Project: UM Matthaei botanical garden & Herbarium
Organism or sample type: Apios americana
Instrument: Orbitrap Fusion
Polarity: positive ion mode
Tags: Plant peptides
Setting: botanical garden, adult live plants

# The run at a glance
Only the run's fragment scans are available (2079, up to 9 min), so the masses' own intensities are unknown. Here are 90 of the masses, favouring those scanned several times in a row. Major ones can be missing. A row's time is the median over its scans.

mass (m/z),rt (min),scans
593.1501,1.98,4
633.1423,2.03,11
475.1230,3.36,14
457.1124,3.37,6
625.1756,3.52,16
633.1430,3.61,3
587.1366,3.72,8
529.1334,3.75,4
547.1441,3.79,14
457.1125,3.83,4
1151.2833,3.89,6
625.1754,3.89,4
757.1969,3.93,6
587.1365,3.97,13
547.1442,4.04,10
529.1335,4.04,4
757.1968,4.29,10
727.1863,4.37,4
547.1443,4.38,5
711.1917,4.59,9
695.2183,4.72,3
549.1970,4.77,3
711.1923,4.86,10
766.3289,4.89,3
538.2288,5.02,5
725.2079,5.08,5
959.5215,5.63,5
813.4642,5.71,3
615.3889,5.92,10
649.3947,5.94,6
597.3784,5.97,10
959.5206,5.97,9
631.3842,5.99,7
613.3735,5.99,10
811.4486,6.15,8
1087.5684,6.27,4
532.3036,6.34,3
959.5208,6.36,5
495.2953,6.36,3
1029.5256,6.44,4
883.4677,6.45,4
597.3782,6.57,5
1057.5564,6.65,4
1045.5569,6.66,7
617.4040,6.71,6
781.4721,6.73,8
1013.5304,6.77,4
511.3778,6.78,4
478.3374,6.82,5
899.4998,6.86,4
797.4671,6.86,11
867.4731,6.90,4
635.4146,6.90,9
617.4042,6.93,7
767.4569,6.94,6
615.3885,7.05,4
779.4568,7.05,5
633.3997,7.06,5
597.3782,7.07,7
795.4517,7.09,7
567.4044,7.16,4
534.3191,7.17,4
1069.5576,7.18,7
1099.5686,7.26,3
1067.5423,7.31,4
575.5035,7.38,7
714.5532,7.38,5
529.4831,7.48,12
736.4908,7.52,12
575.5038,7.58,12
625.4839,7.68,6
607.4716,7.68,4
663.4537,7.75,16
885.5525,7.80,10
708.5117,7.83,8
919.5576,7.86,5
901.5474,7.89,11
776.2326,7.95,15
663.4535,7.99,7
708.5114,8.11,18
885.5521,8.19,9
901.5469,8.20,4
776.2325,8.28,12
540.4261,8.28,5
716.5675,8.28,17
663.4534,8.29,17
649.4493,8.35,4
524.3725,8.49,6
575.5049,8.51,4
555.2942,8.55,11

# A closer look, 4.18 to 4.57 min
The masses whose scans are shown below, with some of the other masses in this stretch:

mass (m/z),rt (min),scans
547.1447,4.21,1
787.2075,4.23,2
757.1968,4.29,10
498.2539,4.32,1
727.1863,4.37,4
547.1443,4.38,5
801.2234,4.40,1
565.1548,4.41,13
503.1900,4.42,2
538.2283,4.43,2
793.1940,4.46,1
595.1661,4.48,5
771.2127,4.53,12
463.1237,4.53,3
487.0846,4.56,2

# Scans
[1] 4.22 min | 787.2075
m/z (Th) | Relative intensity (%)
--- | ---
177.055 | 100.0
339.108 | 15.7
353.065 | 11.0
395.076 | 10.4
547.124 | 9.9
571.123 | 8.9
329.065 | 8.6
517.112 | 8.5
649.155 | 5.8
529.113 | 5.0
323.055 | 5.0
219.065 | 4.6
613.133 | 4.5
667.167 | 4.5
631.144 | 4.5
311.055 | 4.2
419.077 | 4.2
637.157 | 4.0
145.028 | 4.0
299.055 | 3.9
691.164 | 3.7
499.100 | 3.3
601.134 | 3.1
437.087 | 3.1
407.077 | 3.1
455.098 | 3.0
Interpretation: Fragments: 395.076 C21H15O8+, 353.065 C19H13O7+, 339.108 C16H19O8+, 177.055 C10H9O3+. Tentatively COc1cc(C=CC(=O)OC2C(c3c(O)c(C4OC(CO)C(O)C(O)C4O)c(O)c4c(=O)cc(-c5ccc(O)c(O)c5)oc34)OC(CO)C(O)C2O)ccc1O or a related isomer (C37H38O19, [M+H]+). Estimated probability 0.52. Class: Flavonoids.

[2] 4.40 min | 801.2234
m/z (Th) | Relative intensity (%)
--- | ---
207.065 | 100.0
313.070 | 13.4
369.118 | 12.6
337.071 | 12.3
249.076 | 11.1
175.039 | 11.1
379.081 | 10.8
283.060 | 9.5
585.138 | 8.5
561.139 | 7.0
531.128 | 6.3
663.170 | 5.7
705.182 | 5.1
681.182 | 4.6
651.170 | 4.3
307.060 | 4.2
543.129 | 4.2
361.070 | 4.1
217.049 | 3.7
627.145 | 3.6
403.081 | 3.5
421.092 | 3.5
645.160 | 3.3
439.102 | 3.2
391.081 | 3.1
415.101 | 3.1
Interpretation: Ion C38H41O19+, likely [M+H]+ of C38H40O19; structure open. Estimated probability 0.96. Class: Flavonoids.
Possible structures for C38H40O19 [M+H]+ (probability):
29% COc1cc(C=CC(=O)OC2C(c3c(O)c(C4OC(CO)C(O)C(O)C4O)c(O)c4c(=O)cc(-c5ccc(O)cc5)oc34)OC(CO)C(O)C2O)cc(OC)c1O
16% COc1cc(C=CC(=O)OC2C(c3c(O)c(C4OC(CO)C(O)C(O)C4O)c4oc(-c5ccc(O)cc5)cc(=O)c4c3O)OC(CO)C(O)C2O)cc(OC)c1O
55% something else

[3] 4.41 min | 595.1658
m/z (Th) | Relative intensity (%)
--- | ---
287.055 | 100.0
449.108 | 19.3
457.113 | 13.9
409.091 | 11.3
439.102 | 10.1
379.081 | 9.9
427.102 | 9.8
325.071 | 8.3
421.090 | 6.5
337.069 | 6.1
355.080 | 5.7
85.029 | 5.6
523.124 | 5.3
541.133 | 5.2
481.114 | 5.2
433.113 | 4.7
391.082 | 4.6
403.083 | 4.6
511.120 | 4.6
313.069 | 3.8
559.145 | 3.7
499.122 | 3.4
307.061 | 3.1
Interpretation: Composition C27H31O15+; not identified further. Estimated probability 1.00.

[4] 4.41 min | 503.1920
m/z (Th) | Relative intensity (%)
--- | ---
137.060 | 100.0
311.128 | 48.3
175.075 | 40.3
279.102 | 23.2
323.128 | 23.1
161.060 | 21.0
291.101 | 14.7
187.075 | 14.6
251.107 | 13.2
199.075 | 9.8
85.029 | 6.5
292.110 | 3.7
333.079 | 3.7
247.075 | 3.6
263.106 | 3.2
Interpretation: Composition C26H31O10+; not identified further. Estimated probability 1.00.

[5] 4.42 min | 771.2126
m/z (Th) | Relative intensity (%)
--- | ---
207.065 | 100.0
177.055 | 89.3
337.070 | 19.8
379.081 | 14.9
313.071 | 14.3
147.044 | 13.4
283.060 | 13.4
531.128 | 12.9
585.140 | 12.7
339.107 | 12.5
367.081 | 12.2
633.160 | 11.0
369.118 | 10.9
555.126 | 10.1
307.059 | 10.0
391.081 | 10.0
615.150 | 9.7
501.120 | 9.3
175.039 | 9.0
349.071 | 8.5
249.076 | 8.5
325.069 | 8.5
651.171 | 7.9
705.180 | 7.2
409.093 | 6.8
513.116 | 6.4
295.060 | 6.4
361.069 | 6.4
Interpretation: Assigned ions: 337.070 C19H13O6+, 207.065 C11H11O4+, 177.055 C10H9O3+. Composition C37H39O18+; not identified further. Estimated probability 1.00. Class: Flavonoids.

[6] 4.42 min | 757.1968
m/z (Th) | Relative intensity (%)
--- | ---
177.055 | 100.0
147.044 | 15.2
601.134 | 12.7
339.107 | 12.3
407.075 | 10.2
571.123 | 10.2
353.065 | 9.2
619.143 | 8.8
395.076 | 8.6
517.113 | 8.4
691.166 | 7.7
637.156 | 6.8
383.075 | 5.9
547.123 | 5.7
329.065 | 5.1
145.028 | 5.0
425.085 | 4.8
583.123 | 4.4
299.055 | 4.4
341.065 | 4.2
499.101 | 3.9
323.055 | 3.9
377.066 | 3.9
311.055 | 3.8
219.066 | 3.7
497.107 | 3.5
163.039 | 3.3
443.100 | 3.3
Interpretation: Ion C36H37O18+, likely [M+H]+ of C36H36O18; structure open. Estimated probability 0.99. Class: Flavonoids.

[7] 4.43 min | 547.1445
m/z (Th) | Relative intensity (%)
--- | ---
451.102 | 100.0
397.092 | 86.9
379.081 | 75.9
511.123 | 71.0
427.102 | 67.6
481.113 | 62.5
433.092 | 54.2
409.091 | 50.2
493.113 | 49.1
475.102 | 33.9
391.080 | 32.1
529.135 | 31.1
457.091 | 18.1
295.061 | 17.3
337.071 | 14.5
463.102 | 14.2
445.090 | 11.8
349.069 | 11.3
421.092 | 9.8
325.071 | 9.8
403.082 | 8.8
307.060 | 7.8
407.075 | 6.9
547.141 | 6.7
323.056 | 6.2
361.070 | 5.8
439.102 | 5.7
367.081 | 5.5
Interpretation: Composition C26H27O13+; not identified further. Estimated probability 1.00. Class: Flavonoids.

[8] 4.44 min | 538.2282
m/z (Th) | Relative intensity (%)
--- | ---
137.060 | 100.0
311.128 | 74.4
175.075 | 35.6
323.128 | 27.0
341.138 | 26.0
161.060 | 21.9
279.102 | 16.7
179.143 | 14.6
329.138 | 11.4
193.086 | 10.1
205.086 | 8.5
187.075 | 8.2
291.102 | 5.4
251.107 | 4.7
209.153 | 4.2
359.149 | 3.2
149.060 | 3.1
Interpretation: Assigned product ions: 341.138 C20H21O5+, 311.128 C19H19O4+, 279.102 C18H15O3+, 175.075 C11H11O2+, 161.060 C10H9O2+, 137.060 C8H9O2+. C26H32O11, [M+NH4]+: Dehydrodiconiferyl alcohol 4-O-beta-D-glucopyranoside or an isomer (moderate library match). OCC=Cc1cc(OC)c2c(c1)C(CO)C(c1ccc(OC3OC(CO)C(O)C(O)C3O)c(OC)c1)O2. (Phenylpropanoids and polyketides > 2-arylbenzofuran flavonoids)

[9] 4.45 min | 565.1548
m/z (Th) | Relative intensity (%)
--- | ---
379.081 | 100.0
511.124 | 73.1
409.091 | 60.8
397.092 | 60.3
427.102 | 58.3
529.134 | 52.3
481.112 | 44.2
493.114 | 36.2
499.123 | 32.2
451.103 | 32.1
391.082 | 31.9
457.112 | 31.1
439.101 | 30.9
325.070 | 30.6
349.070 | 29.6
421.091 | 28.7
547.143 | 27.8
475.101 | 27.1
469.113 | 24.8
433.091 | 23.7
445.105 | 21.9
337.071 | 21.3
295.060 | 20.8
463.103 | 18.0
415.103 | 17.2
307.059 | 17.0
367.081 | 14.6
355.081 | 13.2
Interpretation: Fragment formulas: 529.134 C26H25O12+, 511.124 C26H23O11+, 493.114 C26H21O10+, 481.112 C25H21O10+, 427.102 C22H19O9+, 397.092 C21H17O8+. Putatively Isoschaftoside (C26H28O14, [M+H]+): O=c1cc(-c2ccc(O)cc2)oc2c(C3OC(CO)C(O)C(O)C3O)c(O)c(C3OCC(O)C(O)C3O)c(O)c12 The spectrum does not separate it from Schaftoside (O=c1cc(-c2ccc(O)cc2)oc2c(C3OCC(O)C(O)C3O)c(O)c(C3OC(CO)C(O)C(O)C3O)c(O)c12). Compound class: Phenylpropanoids and polyketides > Flavonoids.

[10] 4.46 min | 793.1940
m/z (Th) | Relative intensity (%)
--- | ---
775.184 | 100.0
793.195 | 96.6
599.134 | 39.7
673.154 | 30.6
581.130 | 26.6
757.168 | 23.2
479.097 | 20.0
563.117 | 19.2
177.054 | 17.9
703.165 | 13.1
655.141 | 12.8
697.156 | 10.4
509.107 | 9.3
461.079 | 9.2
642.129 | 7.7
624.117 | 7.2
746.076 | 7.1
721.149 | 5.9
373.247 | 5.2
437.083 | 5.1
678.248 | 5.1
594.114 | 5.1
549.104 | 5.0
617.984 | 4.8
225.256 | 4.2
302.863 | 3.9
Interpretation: Neutral losses: H2O to 775.184. Fragments: 775.184 C37H36NaO17+, 655.141 C33H28NaO13+, 461.079 C14H21O17+, 177.054 C10H9O3+. Tentatively Apigenin 6-C-(2-O-feruloyl)glucoside 8-C-glucoside, COc1cc(C=CC(=O)OC2C(c3c(O)c(C4OC(CO)C(O)C(O)C4O)c(O)c4c(=O)cc(-c5ccc(O)cc5)oc34)OC(CO)C(O)C2O)ccc1O or a related isomer (C37H38O18, [M+Na]+). Estimated probability 0.52.
Possible structures for C37H38O18 [M+Na]+ (probability):
18% Apigenin 6-C-(2-O-feruloyl)glucoside 8-C-glucoside, COc1cc(C=CC(=O)OC2C(c3c(O)c(C4OC(CO)C(O)C(O)C4O)c(O)c4c(=O)cc(-c5ccc(O)cc5)oc34)OC(CO)C(O)C2O)ccc1O
5% COc1cc(C=CC(=O)OC2C(c3c(O)c(C4OC(CO)C(O)C(O)C4O)c4oc(-c5ccc(O)cc5)cc(=O)c4c3O)OC(CO)C(O)C2O)ccc1O
77% something else

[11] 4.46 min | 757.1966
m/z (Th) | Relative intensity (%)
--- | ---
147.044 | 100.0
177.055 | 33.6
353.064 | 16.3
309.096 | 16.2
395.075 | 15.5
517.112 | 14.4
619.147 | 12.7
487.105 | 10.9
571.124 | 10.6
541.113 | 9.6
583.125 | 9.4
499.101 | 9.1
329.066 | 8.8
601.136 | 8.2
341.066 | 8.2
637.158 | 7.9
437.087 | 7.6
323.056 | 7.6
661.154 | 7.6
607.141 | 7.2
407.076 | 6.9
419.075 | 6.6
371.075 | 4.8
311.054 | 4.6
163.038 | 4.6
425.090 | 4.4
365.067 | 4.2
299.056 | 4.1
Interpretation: Fragment formulas: 517.112 C28H21O10+, 395.075 C21H15O8+, 353.064 C19H13O7+, 309.096 C15H17O7+, 177.055 C10H9O3+, 147.044 C9H7O2+. Ion C36H37O18+, likely [M+H]+ of C36H36O18; structure open. Estimated probability 0.94.

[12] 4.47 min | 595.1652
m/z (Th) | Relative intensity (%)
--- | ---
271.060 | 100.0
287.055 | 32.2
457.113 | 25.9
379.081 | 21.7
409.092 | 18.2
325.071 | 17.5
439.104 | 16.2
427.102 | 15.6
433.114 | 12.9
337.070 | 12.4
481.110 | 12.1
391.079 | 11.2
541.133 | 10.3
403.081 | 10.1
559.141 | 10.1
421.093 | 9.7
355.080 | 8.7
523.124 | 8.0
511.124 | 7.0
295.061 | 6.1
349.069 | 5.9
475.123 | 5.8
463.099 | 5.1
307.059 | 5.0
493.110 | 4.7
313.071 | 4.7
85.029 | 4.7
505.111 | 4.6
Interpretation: Assigned product ions: 457.113 C23H21O10+, 287.055 C15H11O6+, 271.060 C15H11O5+. Composition C27H31O15+; not identified further. Estimated probability 1.00.

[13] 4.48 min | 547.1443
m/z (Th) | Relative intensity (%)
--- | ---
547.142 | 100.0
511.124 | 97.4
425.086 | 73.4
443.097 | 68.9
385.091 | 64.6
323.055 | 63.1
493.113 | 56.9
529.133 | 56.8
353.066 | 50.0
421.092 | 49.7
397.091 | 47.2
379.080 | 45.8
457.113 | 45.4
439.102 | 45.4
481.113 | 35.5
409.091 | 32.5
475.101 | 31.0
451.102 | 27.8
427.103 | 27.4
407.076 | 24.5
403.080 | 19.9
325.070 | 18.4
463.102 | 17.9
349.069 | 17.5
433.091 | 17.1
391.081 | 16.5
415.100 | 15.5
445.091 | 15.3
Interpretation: Composition C26H27O13+; not identified further. Estimated probability 1.00.

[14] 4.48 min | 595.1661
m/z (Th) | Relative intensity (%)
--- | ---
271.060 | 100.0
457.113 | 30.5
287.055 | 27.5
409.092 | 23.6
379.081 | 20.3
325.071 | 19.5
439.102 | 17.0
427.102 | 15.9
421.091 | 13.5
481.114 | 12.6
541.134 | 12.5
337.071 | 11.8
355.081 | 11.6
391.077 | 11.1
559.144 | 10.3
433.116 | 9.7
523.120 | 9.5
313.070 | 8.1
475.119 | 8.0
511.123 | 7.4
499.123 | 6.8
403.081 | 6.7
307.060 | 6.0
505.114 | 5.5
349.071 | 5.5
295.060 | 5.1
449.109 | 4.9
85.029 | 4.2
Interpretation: Composition C27H31O15+; not identified further. Estimated probability 1.00.

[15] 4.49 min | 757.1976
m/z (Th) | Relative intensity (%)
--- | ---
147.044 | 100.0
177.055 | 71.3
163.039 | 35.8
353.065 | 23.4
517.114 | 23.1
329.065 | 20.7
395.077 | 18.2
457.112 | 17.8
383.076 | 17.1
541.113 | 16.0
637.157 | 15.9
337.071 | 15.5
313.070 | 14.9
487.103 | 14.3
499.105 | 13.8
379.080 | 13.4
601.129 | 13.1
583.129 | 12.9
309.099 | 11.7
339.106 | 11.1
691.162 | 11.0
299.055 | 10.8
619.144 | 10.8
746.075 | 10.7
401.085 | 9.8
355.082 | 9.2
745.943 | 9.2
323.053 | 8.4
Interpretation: Assigned product ions: 517.114 C28H21O10+, 353.065 C19H13O7+, 329.065 C17H13O7+, 177.055 C10H9O3+, 163.039 C9H7O3+, 147.044 C9H7O2+. Ion C36H37O18+, likely [M+H]+ of C36H36O18; structure open. Estimated probability 0.93.

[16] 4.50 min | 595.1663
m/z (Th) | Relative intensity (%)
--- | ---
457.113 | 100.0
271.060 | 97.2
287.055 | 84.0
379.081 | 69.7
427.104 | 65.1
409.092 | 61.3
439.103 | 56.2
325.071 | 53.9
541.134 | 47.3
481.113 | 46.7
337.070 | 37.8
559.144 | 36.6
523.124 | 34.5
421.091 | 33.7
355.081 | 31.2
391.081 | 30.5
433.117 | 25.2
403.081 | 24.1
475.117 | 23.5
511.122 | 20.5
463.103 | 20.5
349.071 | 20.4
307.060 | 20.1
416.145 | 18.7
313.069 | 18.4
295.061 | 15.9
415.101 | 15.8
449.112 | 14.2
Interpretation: Fragments: 457.113 C23H21O10+, 271.060 C15H11O5+. Composition C27H31O15+; not identified further. Estimated probability 1.00.

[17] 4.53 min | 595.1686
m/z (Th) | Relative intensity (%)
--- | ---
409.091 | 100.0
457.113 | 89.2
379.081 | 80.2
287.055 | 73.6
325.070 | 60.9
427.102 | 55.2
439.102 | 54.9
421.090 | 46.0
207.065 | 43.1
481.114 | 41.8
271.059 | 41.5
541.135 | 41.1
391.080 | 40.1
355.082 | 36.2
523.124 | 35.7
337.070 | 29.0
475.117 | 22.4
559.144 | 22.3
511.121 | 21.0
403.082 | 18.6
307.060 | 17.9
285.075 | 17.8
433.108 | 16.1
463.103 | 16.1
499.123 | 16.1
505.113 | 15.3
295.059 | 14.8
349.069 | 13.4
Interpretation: Level 2: Vicenin 2 | C27H30O15 | [M+H]+ | O=c1cc(-c2ccc(O)cc2)oc2c(C3OC(CO)C(O)C(O)C3O)c(O)c(C3OC(CO)C(O)C(O)C3O)c(O)c12. Compound class: Flavonoids.

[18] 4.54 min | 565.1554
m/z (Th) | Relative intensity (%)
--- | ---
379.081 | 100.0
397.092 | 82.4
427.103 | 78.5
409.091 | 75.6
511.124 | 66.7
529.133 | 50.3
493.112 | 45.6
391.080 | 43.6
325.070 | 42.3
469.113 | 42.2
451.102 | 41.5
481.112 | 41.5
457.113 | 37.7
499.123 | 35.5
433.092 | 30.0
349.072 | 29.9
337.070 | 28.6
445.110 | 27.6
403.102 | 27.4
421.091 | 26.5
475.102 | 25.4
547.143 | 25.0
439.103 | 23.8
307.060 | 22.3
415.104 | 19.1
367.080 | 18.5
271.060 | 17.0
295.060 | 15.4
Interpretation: [M+H]+ of Isoschaftoside (C26H28O14); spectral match. O=c1cc(-c2ccc(O)cc2)oc2c(C3OC(CO)C(O)C(O)C3O)c(O)c(C3OCC(O)C(O)C3O)c(O)c12 The spectrum does not separate it from Schaftoside (O=c1cc(-c2ccc(O)cc2)oc2c(C3OCC(O)C(O)C3O)c(O)c(C3OC(CO)C(O)C(O)C3O)c(O)c12). Class: Flavonoids.

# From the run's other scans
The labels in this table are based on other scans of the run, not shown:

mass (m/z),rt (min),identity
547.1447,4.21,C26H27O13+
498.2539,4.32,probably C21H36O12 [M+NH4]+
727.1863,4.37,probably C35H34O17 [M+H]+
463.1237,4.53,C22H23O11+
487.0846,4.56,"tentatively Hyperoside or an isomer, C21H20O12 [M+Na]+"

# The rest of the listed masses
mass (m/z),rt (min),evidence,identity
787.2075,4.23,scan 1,"tentatively COc1cc(C=CC(=O)OC2C(c3c(O)c(C4OC(CO)C(O)C(O)C4O)c(O)c4c(=O)cc(-c5ccc(O)c(O)c5)oc34)OC(CO)C(O)C2O)ccc1O or an isomer, C37H38O19 [M+H]+"
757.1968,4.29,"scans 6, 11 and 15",probably C36H36O18 [M+H]+
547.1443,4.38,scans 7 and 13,C26H27O13+
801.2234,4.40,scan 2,probably C38H40O19 [M+H]+
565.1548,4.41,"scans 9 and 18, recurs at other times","putatively Isoschaftoside or an isomer, C26H28O14 [M+H]+ (perhaps background, or a peak's tail)"
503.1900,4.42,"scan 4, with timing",probably [M+H-H2O]+ of the molecule that gives 538.2283 (C26H32O11)
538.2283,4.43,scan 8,"tentatively Dehydrodiconiferyl alcohol 4-O-beta-D-glucopyranoside or an isomer, C26H32O11 [M+NH4]+"
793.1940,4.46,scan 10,"tentatively Apigenin 6-C-(2-O-feruloyl)glucoside 8-C-glucoside or an isomer, C37H38O18 [M+Na]+"
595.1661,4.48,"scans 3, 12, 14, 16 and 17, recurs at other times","putatively Vicenin 2, C27H30O15 [M+H]+ (perhaps background, or a peak's tail)"
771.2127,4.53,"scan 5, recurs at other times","C37H39O18+ (perhaps background, or a peak's tail)"

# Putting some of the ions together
- At 4.43 min, 2 masses probably come from one molecule, tentatively Dehydrodiconiferyl alcohol 4-O-beta-D-glucopyranoside or an isomer (C26H32O11): 538.2283 [M+NH4]+ and 503.1900 [M+H-H2O]+.